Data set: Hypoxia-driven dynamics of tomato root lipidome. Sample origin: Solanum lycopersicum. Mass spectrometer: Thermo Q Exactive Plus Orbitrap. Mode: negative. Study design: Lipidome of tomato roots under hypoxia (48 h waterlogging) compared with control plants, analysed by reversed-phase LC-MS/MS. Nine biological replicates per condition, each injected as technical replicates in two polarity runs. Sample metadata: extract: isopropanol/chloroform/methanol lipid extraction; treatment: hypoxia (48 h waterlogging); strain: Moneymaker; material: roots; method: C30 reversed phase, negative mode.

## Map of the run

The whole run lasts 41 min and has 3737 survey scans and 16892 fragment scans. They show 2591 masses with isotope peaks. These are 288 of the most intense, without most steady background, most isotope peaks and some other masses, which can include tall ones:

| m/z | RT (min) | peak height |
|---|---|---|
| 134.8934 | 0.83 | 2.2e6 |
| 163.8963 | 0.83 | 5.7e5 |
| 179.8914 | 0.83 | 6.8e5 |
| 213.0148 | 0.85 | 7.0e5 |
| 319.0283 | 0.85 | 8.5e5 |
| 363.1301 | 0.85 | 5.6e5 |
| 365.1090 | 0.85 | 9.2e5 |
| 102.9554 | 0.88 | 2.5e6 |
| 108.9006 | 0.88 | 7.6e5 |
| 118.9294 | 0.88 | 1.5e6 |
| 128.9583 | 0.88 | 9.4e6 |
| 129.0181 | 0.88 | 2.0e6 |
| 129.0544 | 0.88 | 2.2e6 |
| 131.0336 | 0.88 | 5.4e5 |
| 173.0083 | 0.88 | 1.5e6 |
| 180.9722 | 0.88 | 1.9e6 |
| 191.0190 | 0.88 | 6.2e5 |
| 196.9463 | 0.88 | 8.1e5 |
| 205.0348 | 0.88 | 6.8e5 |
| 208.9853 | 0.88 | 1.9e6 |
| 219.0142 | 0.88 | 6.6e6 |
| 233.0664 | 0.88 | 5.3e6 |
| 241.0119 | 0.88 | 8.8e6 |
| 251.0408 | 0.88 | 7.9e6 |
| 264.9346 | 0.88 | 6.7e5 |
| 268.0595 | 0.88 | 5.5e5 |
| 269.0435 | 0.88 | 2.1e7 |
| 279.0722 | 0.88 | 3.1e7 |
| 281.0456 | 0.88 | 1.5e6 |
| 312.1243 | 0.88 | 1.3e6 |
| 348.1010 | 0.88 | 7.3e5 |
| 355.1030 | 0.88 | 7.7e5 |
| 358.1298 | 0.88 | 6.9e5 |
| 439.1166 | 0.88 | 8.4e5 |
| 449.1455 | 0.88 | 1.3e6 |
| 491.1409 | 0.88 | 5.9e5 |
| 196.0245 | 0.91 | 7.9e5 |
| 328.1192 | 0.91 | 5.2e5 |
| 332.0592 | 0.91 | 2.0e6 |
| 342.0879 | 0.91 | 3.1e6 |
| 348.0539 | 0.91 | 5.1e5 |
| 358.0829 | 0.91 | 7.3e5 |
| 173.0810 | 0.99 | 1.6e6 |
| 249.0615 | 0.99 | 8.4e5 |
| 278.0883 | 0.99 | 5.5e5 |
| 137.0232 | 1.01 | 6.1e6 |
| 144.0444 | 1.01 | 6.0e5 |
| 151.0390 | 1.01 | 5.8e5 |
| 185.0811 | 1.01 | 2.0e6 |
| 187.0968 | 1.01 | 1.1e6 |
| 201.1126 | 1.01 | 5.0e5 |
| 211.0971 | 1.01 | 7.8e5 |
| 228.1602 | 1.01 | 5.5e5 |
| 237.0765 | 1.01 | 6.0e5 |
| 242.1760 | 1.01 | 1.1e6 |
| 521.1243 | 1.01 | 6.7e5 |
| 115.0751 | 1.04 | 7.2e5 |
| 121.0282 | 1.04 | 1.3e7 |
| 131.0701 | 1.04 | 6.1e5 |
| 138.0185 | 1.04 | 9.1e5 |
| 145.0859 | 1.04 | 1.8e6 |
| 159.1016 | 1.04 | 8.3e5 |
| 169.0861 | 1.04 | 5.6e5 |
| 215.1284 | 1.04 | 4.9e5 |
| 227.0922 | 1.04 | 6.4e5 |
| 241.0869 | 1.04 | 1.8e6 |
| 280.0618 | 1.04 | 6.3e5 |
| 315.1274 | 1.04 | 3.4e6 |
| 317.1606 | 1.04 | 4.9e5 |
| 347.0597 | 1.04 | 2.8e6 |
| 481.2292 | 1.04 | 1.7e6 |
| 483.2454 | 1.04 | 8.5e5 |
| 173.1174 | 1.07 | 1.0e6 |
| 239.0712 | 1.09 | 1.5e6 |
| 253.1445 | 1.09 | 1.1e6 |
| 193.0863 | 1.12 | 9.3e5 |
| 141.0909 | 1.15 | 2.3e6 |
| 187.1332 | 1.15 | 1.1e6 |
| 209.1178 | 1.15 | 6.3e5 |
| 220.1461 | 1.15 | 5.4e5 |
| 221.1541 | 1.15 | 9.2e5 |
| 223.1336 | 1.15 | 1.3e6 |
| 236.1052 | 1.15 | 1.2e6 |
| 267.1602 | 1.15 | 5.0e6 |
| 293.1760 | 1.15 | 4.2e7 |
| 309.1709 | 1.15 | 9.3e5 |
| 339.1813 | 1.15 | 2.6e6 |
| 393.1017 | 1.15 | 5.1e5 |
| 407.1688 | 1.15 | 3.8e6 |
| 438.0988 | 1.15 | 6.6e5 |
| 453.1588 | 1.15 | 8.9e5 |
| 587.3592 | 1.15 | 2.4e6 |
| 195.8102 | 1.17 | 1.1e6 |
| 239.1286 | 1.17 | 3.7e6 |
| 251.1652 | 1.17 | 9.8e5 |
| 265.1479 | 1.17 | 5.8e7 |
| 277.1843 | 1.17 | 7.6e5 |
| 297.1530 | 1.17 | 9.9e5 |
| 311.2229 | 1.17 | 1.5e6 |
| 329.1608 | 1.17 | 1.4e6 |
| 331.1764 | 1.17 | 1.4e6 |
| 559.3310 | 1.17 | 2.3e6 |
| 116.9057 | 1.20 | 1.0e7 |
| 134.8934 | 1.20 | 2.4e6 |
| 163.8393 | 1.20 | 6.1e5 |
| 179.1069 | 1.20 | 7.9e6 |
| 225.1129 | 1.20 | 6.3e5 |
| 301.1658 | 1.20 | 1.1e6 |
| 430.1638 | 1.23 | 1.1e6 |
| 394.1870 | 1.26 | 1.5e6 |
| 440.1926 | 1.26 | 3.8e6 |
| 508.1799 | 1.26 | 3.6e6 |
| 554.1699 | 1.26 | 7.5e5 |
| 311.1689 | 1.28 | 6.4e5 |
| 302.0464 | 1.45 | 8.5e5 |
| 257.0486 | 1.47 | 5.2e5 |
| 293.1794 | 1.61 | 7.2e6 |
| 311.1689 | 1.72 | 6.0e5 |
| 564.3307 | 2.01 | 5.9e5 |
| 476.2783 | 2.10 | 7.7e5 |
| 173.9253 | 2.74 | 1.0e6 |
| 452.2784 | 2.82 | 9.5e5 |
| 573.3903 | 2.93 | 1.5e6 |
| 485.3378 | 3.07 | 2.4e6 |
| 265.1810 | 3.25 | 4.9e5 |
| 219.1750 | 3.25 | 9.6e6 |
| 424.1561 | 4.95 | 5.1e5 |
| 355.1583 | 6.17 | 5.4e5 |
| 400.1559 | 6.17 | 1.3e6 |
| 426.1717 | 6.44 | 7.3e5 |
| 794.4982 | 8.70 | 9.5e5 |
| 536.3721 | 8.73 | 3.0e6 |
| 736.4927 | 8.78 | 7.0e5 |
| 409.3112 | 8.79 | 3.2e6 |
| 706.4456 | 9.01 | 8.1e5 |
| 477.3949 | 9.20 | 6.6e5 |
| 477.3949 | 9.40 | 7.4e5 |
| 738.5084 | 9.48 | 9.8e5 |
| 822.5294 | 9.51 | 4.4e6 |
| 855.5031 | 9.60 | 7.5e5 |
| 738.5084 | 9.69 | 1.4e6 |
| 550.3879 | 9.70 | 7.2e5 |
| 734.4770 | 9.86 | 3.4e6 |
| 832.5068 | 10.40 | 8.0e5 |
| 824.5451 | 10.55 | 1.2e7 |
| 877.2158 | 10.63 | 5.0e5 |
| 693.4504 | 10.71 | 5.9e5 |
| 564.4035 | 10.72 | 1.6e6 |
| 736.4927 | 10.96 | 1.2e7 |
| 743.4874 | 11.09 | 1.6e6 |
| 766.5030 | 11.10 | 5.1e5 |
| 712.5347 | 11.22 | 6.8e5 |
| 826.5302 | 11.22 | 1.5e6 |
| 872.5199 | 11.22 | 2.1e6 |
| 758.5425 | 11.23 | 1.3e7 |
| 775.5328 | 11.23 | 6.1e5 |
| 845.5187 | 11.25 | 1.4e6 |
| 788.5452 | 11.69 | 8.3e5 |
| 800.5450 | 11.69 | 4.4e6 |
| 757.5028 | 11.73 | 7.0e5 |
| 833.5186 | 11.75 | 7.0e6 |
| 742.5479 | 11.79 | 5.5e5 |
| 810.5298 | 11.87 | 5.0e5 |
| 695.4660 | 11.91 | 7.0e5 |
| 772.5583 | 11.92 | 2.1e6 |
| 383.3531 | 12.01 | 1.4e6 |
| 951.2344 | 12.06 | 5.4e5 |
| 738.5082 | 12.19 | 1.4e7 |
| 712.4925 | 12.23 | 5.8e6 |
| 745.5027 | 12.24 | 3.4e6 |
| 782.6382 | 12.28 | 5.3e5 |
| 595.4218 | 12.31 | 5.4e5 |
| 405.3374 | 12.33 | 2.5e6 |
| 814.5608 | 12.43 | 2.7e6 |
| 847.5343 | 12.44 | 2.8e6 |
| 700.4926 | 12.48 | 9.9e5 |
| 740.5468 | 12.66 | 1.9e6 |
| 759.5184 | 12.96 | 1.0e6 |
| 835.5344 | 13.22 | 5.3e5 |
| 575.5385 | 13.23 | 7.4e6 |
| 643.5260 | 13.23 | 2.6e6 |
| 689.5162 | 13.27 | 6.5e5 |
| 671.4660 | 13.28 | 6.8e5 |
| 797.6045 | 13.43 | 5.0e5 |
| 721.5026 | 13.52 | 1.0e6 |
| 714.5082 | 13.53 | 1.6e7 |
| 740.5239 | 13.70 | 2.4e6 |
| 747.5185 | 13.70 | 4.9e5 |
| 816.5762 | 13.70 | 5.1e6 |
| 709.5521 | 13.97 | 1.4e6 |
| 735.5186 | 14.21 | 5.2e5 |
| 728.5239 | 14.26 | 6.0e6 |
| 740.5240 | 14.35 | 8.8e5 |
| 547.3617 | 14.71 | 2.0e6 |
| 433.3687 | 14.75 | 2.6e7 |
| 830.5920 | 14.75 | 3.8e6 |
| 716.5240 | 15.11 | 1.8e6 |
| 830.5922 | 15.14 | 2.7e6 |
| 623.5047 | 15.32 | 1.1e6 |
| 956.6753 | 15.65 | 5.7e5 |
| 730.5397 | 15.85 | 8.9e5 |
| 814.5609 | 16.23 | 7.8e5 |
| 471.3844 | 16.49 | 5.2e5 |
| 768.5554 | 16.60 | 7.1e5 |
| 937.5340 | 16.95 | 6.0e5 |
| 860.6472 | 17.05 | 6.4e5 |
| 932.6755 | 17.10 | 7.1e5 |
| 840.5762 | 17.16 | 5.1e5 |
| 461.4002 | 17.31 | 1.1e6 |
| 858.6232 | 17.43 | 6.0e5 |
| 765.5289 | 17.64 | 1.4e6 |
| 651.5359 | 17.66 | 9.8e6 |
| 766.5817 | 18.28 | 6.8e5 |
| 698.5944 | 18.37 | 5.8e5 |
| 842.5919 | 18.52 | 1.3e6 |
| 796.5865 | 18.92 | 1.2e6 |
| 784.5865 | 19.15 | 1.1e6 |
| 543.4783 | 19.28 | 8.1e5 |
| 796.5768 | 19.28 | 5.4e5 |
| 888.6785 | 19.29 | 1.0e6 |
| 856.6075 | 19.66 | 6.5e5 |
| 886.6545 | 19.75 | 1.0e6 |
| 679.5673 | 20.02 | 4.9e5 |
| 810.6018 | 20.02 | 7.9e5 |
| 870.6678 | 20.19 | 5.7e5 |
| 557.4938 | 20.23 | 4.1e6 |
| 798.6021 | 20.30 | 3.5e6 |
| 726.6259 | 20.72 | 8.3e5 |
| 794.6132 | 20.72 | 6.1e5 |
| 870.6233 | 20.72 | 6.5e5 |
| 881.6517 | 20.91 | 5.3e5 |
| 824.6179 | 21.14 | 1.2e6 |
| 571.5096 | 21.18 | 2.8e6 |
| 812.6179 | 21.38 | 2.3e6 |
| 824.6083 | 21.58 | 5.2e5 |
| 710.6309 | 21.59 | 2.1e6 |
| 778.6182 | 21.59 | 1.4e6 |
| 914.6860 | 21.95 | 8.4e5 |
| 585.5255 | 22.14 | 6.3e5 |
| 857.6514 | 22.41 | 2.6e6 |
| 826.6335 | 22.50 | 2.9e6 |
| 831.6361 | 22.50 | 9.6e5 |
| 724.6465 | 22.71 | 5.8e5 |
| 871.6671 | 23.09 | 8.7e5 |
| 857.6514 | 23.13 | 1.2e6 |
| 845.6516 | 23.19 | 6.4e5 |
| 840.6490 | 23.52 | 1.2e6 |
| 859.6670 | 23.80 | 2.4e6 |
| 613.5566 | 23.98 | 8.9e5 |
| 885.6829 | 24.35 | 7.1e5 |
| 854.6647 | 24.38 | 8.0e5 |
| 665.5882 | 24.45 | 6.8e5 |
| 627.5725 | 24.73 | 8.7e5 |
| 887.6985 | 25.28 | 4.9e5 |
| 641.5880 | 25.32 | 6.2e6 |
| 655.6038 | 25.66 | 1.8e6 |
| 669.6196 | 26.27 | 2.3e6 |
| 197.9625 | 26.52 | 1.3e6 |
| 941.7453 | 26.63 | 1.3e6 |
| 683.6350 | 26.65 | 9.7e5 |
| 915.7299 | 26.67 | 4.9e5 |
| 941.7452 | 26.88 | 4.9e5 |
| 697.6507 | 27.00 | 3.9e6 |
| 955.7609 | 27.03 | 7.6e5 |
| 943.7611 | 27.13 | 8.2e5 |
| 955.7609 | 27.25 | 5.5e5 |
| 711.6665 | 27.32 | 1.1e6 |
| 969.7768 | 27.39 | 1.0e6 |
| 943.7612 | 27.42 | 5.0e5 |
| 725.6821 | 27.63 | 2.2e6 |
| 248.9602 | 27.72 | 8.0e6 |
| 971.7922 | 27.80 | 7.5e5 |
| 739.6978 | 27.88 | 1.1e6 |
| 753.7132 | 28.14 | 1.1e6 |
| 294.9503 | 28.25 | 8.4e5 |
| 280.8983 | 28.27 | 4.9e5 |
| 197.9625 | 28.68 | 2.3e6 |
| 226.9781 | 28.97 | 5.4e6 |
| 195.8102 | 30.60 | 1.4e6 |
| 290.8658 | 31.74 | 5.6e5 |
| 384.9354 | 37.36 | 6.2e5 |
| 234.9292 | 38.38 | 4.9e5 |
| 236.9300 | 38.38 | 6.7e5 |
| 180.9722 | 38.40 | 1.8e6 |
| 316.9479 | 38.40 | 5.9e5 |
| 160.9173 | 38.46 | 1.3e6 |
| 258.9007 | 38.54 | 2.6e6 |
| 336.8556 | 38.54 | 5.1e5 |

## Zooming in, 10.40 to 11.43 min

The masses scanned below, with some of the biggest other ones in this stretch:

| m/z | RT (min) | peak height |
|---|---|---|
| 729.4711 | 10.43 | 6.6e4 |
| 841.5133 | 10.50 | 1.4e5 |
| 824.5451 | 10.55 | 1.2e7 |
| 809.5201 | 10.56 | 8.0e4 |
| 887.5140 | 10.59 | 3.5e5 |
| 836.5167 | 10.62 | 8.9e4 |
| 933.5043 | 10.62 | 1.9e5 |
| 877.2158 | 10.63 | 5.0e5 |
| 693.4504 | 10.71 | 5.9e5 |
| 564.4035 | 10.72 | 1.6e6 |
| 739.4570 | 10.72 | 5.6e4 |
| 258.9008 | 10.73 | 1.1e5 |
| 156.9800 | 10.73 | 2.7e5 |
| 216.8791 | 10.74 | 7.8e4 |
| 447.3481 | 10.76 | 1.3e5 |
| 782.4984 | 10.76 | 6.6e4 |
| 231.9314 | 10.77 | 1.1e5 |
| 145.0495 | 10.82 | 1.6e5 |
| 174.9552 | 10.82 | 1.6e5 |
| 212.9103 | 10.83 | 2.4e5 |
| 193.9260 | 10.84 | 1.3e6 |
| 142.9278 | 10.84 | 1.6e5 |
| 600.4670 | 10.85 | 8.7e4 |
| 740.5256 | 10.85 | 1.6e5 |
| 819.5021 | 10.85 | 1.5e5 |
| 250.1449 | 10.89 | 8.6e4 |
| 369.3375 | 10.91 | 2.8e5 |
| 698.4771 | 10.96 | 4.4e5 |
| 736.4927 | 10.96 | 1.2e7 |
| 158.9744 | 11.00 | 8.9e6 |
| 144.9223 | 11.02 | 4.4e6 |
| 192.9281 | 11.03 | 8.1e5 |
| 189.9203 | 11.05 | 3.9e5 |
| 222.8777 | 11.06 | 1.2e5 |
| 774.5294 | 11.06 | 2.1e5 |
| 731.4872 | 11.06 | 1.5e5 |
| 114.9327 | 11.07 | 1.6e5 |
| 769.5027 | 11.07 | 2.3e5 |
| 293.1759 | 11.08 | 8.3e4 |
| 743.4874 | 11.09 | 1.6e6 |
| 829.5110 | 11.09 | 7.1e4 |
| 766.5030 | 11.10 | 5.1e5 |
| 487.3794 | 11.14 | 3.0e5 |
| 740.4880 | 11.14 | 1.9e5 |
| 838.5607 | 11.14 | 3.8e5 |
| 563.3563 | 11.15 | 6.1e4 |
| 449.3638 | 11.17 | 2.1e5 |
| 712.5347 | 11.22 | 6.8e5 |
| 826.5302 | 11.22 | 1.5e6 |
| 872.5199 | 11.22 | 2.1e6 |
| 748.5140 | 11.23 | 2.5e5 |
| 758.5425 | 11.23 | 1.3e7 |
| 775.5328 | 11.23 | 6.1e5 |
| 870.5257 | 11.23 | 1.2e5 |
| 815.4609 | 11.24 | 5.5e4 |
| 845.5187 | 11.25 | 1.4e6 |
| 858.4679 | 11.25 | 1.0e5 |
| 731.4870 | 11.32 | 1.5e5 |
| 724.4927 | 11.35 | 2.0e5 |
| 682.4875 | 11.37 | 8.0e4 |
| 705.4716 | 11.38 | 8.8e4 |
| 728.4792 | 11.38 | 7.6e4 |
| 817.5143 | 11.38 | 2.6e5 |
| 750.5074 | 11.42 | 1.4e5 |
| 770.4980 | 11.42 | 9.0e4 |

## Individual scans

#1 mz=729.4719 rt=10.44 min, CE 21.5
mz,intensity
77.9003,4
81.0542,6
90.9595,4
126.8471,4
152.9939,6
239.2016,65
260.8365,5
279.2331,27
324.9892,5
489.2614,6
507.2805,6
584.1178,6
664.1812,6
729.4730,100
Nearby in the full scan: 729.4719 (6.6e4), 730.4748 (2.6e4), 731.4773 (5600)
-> Likely formula C39H71O10P ([M-H]-, ion C39H70O10P-). (p = 0.95). Likely class: Glycerophospholipids.
Assigned peaks:
- 90.9595: CO3P-
- 239.2016: C15H27O2-
- 279.2331: C18H31O2-
- 489.2614: C24H42O8P-
- 729.4730: precursor

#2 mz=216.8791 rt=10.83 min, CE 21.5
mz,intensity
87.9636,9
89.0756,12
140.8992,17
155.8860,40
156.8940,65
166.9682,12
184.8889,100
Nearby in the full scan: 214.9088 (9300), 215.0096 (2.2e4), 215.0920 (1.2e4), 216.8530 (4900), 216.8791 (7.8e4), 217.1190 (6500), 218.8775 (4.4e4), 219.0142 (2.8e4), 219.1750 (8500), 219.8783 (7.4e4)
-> Reads as inorganic or metal-containing ion. (p = 0.80)

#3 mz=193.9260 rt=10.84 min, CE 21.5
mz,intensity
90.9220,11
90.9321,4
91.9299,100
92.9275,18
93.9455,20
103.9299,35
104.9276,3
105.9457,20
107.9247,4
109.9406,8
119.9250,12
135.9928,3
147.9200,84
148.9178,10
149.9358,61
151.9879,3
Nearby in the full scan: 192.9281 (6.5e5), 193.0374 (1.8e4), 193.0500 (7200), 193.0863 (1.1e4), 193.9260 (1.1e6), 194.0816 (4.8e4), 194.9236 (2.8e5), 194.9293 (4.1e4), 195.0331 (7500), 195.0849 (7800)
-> Reads as inorganic or metal-containing ion. (p = 0.80)

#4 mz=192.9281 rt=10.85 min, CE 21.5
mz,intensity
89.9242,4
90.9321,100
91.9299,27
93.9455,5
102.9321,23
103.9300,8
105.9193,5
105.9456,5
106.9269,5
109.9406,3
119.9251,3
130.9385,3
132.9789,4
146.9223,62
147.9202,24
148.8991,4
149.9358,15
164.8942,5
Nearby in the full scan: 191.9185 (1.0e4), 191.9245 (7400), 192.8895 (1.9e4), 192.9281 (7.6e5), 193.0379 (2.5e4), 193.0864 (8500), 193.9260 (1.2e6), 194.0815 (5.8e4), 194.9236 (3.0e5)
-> Reads as inorganic or metal-containing ion. (p = 0.80)

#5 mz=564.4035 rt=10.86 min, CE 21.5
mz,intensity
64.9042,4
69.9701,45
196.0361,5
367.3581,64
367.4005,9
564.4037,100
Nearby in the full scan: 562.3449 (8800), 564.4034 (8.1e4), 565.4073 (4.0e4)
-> A weak lead: LPE 24:0, C29H60NO7P, [M-H]-. (p = 0.58).
Assigned peaks:
- 367.3581: C24H47O2-
- 564.4037: precursor

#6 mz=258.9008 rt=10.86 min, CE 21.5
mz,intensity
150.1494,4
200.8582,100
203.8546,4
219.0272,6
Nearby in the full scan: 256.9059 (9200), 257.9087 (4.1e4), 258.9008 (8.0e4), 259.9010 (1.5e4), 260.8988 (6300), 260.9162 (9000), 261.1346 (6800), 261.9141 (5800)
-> Reads as inorganic or metal-containing ion. (p = 0.65)

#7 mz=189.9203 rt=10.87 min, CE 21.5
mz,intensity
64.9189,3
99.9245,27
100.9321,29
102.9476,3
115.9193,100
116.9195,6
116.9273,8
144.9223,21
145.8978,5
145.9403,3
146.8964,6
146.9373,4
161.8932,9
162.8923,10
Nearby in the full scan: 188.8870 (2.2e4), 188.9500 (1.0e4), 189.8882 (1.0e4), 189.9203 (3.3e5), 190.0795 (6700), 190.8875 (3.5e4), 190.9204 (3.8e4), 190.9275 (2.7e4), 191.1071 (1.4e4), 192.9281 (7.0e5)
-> Reads as inorganic or metal-containing ion. (p = 0.80)

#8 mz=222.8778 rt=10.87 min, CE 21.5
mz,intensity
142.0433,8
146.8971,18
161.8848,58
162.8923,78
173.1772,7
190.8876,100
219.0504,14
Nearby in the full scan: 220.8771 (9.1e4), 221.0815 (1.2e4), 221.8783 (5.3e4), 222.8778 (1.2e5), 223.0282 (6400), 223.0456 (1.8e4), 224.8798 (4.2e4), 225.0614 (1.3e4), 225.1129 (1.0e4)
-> Reads as inorganic or metal-containing ion. (p = 0.80)

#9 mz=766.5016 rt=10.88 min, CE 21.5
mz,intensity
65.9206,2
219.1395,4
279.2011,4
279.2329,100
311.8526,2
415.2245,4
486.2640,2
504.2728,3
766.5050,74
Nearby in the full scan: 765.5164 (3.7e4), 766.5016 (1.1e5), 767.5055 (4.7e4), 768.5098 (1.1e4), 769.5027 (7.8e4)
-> Likely formula C42H74NO9P ([M-H]-, ion C42H73NO9P-). (p = 0.77). Likely class: Glycerophospholipids.
Possible structures for C42H74NO9P [M-H]- (probability):
- CCCCCC=CCC=CCCCCCCCC(=O)OCC(COP(=O)(O)OCCNC=O)OC(=O)CCCCCCCC=CCC=CCCCCC (in silico) 15%
- not listed 85%
Assigned peaks:
- 219.1395: C14H19O2-
- 279.2329: C18H31O2-
- 766.5050: precursor

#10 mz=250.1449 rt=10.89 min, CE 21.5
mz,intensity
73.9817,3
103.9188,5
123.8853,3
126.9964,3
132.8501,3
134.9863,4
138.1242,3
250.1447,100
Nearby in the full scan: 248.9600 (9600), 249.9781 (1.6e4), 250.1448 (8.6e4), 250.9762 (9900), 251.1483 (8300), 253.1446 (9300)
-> Reads as inorganic or metal-containing ion. This scan alone may not settle the call. (p = 0.78)

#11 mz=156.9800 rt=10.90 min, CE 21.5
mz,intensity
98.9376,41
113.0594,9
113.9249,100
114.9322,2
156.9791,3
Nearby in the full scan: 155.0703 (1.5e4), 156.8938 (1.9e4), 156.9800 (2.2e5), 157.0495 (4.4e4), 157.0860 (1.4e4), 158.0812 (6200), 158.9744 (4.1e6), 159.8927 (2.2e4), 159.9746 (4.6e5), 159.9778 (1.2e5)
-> Reads as inorganic or metal-containing ion. (p = 0.80)

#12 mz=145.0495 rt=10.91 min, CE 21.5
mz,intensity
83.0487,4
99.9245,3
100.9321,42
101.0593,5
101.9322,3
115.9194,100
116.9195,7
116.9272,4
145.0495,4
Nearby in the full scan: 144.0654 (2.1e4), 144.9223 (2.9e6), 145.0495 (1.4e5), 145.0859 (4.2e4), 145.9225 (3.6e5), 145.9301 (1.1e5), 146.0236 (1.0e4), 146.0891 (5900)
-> Reads as inorganic or metal-containing ion. (p = 0.80) The spectrum may be mixed.

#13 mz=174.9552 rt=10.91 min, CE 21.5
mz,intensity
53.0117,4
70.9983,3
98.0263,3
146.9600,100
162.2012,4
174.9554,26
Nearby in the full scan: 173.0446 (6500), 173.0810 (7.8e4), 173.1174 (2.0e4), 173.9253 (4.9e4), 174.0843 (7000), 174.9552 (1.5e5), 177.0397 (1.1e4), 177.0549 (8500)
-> Reads as inorganic or metal-containing ion. This scan alone may not settle the call. (p = 0.78)

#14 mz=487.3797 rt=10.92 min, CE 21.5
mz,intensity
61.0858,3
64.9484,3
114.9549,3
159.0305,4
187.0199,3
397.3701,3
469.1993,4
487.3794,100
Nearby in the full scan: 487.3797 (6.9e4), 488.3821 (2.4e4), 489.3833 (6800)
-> Tentative composition C31H51O4-.

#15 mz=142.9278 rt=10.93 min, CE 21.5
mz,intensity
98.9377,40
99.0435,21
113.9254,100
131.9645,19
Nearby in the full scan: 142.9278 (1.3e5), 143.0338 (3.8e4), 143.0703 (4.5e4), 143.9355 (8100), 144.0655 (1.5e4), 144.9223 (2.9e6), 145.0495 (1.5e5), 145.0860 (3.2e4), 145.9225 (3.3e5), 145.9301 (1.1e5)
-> Reads as inorganic or metal-containing ion. (p = 0.65)

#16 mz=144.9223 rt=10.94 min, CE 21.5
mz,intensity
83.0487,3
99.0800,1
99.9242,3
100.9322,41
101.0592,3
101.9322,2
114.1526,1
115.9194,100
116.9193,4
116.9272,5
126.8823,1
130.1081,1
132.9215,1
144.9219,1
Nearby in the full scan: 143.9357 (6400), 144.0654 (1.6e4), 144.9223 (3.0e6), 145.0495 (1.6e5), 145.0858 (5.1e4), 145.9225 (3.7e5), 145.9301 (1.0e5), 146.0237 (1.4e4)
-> Reads as inorganic or metal-containing ion. (p = 0.80)

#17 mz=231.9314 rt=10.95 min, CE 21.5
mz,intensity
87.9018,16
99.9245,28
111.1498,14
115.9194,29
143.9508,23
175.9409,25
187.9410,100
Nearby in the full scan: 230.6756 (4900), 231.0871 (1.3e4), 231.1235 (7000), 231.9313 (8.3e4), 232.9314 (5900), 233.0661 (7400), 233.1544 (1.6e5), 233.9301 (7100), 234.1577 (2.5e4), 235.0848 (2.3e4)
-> Reads as inorganic or metal-containing ion. (p = 0.80)

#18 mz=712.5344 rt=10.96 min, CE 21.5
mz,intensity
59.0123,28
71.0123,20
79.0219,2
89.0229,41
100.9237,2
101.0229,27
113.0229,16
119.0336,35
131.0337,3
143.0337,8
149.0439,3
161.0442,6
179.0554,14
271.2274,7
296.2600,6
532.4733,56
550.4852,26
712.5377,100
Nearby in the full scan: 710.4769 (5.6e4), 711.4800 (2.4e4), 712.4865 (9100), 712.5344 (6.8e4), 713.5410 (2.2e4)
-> The ion is C40H74NO9-.

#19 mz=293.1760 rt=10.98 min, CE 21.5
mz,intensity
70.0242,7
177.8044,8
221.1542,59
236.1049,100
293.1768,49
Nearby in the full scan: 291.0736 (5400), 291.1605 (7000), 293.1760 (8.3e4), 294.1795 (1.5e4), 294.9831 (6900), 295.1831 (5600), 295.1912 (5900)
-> Likely formula C17H26O4 ([M-H]-, ion C17H25O4-). (p = 0.73). Likely class: Prenol lipids.
Assigned peaks:
- 221.1542: C14H21O2-
- 236.1049: C13H16O4-•
- 293.1768: precursor

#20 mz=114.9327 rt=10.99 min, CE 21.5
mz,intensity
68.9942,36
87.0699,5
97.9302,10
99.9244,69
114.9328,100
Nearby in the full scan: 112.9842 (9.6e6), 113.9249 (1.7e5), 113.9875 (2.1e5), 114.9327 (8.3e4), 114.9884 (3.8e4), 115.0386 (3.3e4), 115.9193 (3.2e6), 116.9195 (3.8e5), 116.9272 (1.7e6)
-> Reads as inorganic or metal-containing ion. This scan alone may not settle the call. (p = 0.78)

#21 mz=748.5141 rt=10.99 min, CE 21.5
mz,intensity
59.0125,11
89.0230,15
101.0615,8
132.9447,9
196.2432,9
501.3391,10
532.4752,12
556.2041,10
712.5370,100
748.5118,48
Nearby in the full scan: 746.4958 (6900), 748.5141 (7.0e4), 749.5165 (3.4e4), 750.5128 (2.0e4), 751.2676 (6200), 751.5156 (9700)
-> Comes out with scan 18, and the two masses fit one molecule, C40H75NO9, as [M-H]- there and [M+Cl]- here. Probably HexCer 34:2;O3, C40H75NO9, as [M+Cl]-. This scan alone may not settle the call. (p = 0.82).
Assigned peaks:
- 101.0615: C5H9O2-
- 712.5370: C40H74NO9-
- 748.5118: precursor

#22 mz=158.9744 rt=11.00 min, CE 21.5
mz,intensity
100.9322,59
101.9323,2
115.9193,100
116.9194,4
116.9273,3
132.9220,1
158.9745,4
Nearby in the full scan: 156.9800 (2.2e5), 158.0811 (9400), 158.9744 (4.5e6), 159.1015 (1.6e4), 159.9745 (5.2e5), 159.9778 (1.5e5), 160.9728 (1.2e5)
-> Reads as inorganic or metal-containing ion. (p = 0.80)

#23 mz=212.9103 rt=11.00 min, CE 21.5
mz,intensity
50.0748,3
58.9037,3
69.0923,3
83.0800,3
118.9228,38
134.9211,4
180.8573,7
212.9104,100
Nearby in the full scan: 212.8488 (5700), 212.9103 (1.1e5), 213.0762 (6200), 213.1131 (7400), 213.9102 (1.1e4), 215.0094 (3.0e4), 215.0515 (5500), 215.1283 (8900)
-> Reads as inorganic or metal-containing ion. This scan alone may not settle the call. (p = 0.78)

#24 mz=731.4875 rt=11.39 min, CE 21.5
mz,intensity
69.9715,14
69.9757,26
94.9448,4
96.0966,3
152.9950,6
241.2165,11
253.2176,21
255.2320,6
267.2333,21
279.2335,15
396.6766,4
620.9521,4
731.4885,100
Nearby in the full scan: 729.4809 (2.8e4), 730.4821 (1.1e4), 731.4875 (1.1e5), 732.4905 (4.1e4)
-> [M-H]- of PG 33:2, C39H73O10P (rule-based lipid annotation).
Assigned peaks:
- 152.9950: C3H6O5P-
- 241.2165: C15H29O2-
- 253.2176: C16H29O2-
- 255.2320: C16H31O2-
- 267.2333: C17H31O2-
- 279.2335: C18H31O2-
- 731.4885: precursor

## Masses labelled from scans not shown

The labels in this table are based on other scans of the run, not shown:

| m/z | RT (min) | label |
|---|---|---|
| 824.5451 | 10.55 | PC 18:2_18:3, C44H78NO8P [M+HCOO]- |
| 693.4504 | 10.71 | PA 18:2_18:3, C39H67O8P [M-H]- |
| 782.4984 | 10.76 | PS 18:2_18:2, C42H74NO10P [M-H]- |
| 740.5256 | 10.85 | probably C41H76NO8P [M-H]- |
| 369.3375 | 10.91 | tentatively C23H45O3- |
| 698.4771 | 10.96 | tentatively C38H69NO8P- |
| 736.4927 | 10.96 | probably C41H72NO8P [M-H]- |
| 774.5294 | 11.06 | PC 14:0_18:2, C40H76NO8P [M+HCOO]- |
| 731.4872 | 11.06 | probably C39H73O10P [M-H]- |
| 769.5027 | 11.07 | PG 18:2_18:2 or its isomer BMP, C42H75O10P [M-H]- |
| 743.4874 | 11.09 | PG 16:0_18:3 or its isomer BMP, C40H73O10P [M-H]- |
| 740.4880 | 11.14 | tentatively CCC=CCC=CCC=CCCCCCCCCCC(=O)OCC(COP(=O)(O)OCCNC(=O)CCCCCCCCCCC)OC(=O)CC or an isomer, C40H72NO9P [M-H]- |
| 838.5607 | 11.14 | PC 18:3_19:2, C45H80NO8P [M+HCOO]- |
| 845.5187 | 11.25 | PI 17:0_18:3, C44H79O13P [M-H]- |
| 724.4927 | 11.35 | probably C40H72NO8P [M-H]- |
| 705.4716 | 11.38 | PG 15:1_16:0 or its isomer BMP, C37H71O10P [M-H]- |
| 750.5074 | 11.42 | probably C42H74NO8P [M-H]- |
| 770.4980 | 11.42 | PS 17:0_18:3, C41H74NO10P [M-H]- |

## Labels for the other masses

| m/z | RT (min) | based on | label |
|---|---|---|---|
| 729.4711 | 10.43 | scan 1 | probably C39H71O10P [M-H]- |
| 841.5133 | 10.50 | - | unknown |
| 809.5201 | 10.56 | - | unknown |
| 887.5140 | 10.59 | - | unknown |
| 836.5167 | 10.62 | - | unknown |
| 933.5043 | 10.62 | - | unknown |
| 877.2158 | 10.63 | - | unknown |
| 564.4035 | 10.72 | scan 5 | tentatively LPE 24:0, C29H60NO7P [M-H]- |
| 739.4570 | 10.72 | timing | probably [M+HCOO]- of the molecule that gives 693.4504 (PA 18:2_18:3) |
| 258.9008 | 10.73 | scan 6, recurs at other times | probably an inorganic or metal-containing ion (perhaps background, or a peak's tail) |
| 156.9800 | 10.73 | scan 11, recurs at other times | probably an inorganic or metal-containing ion (perhaps background, or a peak's tail) |
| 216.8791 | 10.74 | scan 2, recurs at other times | probably an inorganic or metal-containing ion (perhaps background, or a peak's tail) |
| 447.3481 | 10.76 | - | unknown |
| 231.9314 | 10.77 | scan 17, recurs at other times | probably an inorganic or metal-containing ion (perhaps background, or a peak's tail) |
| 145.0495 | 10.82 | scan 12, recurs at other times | probably an inorganic or metal-containing ion (perhaps background, or a peak's tail) |
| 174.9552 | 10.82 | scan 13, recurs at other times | probably an inorganic or metal-containing ion (perhaps background, or a peak's tail) |
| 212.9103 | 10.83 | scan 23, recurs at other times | probably an inorganic or metal-containing ion (perhaps background, or a peak's tail) |
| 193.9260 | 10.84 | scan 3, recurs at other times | probably an inorganic or metal-containing ion (perhaps background, or a peak's tail) |
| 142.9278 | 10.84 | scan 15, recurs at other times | probably an inorganic or metal-containing ion (perhaps background, or a peak's tail) |
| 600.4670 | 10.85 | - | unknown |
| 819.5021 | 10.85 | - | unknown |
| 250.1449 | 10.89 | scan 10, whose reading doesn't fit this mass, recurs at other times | unknown (perhaps background, or a peak's tail) |
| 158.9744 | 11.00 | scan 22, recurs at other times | probably an inorganic or metal-containing ion (perhaps background, or a peak's tail) |
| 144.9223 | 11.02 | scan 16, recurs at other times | probably an inorganic or metal-containing ion (perhaps background, or a peak's tail) |
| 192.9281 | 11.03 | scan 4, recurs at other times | probably an inorganic or metal-containing ion (perhaps background, or a peak's tail) |
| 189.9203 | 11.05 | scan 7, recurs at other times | probably an inorganic or metal-containing ion (perhaps background, or a peak's tail) |
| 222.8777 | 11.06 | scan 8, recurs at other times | probably an inorganic or metal-containing ion (perhaps background, or a peak's tail) |
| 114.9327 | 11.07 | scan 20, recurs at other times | probably an inorganic or metal-containing ion (perhaps background, or a peak's tail) |
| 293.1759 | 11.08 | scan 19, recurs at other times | probably C17H26O4 [M-H]- (perhaps background, or a peak's tail) |
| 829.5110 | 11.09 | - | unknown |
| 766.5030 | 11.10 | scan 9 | probably C42H74NO9P [M-H]- |
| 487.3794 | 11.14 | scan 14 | tentatively C31H51O4- |
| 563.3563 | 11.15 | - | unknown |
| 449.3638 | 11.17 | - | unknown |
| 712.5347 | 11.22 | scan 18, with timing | probably [M-H]- of the molecule that gives 748.5140 (likely HexCer 34:2;O3) |
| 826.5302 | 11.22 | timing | probably [M+CF3COO]- of the molecule that gives 748.5140 (likely HexCer 34:2;O3) |
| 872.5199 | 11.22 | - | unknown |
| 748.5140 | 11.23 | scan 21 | likely HexCer 34:2;O3, C40H75NO9 [M+Cl]- |
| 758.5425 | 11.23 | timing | probably [M+HCOO]- of the molecule that gives 748.5140 (likely HexCer 34:2;O3) |
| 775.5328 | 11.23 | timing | probably [M+NO3]- of the molecule that gives 748.5140 (likely HexCer 34:2;O3) |
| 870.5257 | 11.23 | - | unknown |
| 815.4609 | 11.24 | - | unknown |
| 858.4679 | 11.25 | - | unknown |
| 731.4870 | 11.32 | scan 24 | PG 33:2 or its isomer BMP, C39H73O10P [M-H]- |
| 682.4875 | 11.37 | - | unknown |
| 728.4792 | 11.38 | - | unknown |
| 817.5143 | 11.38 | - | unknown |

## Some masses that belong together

- At 10.71 min, 2 masses probably come from one molecule, PA 18:2_18:3 (C39H67O8P): 693.4504 [M-H]- and 739.4570 [M+HCOO]-.
- At 11.23 min, 5 masses probably come from one molecule, likely HexCer 34:2;O3 (C40H75NO9): 748.5140 [M+Cl]-, 712.5347 [M-H]-, 758.5425 [M+HCOO]-, 775.5328 [M+NO3]- and 826.5302 [M+CF3COO]-.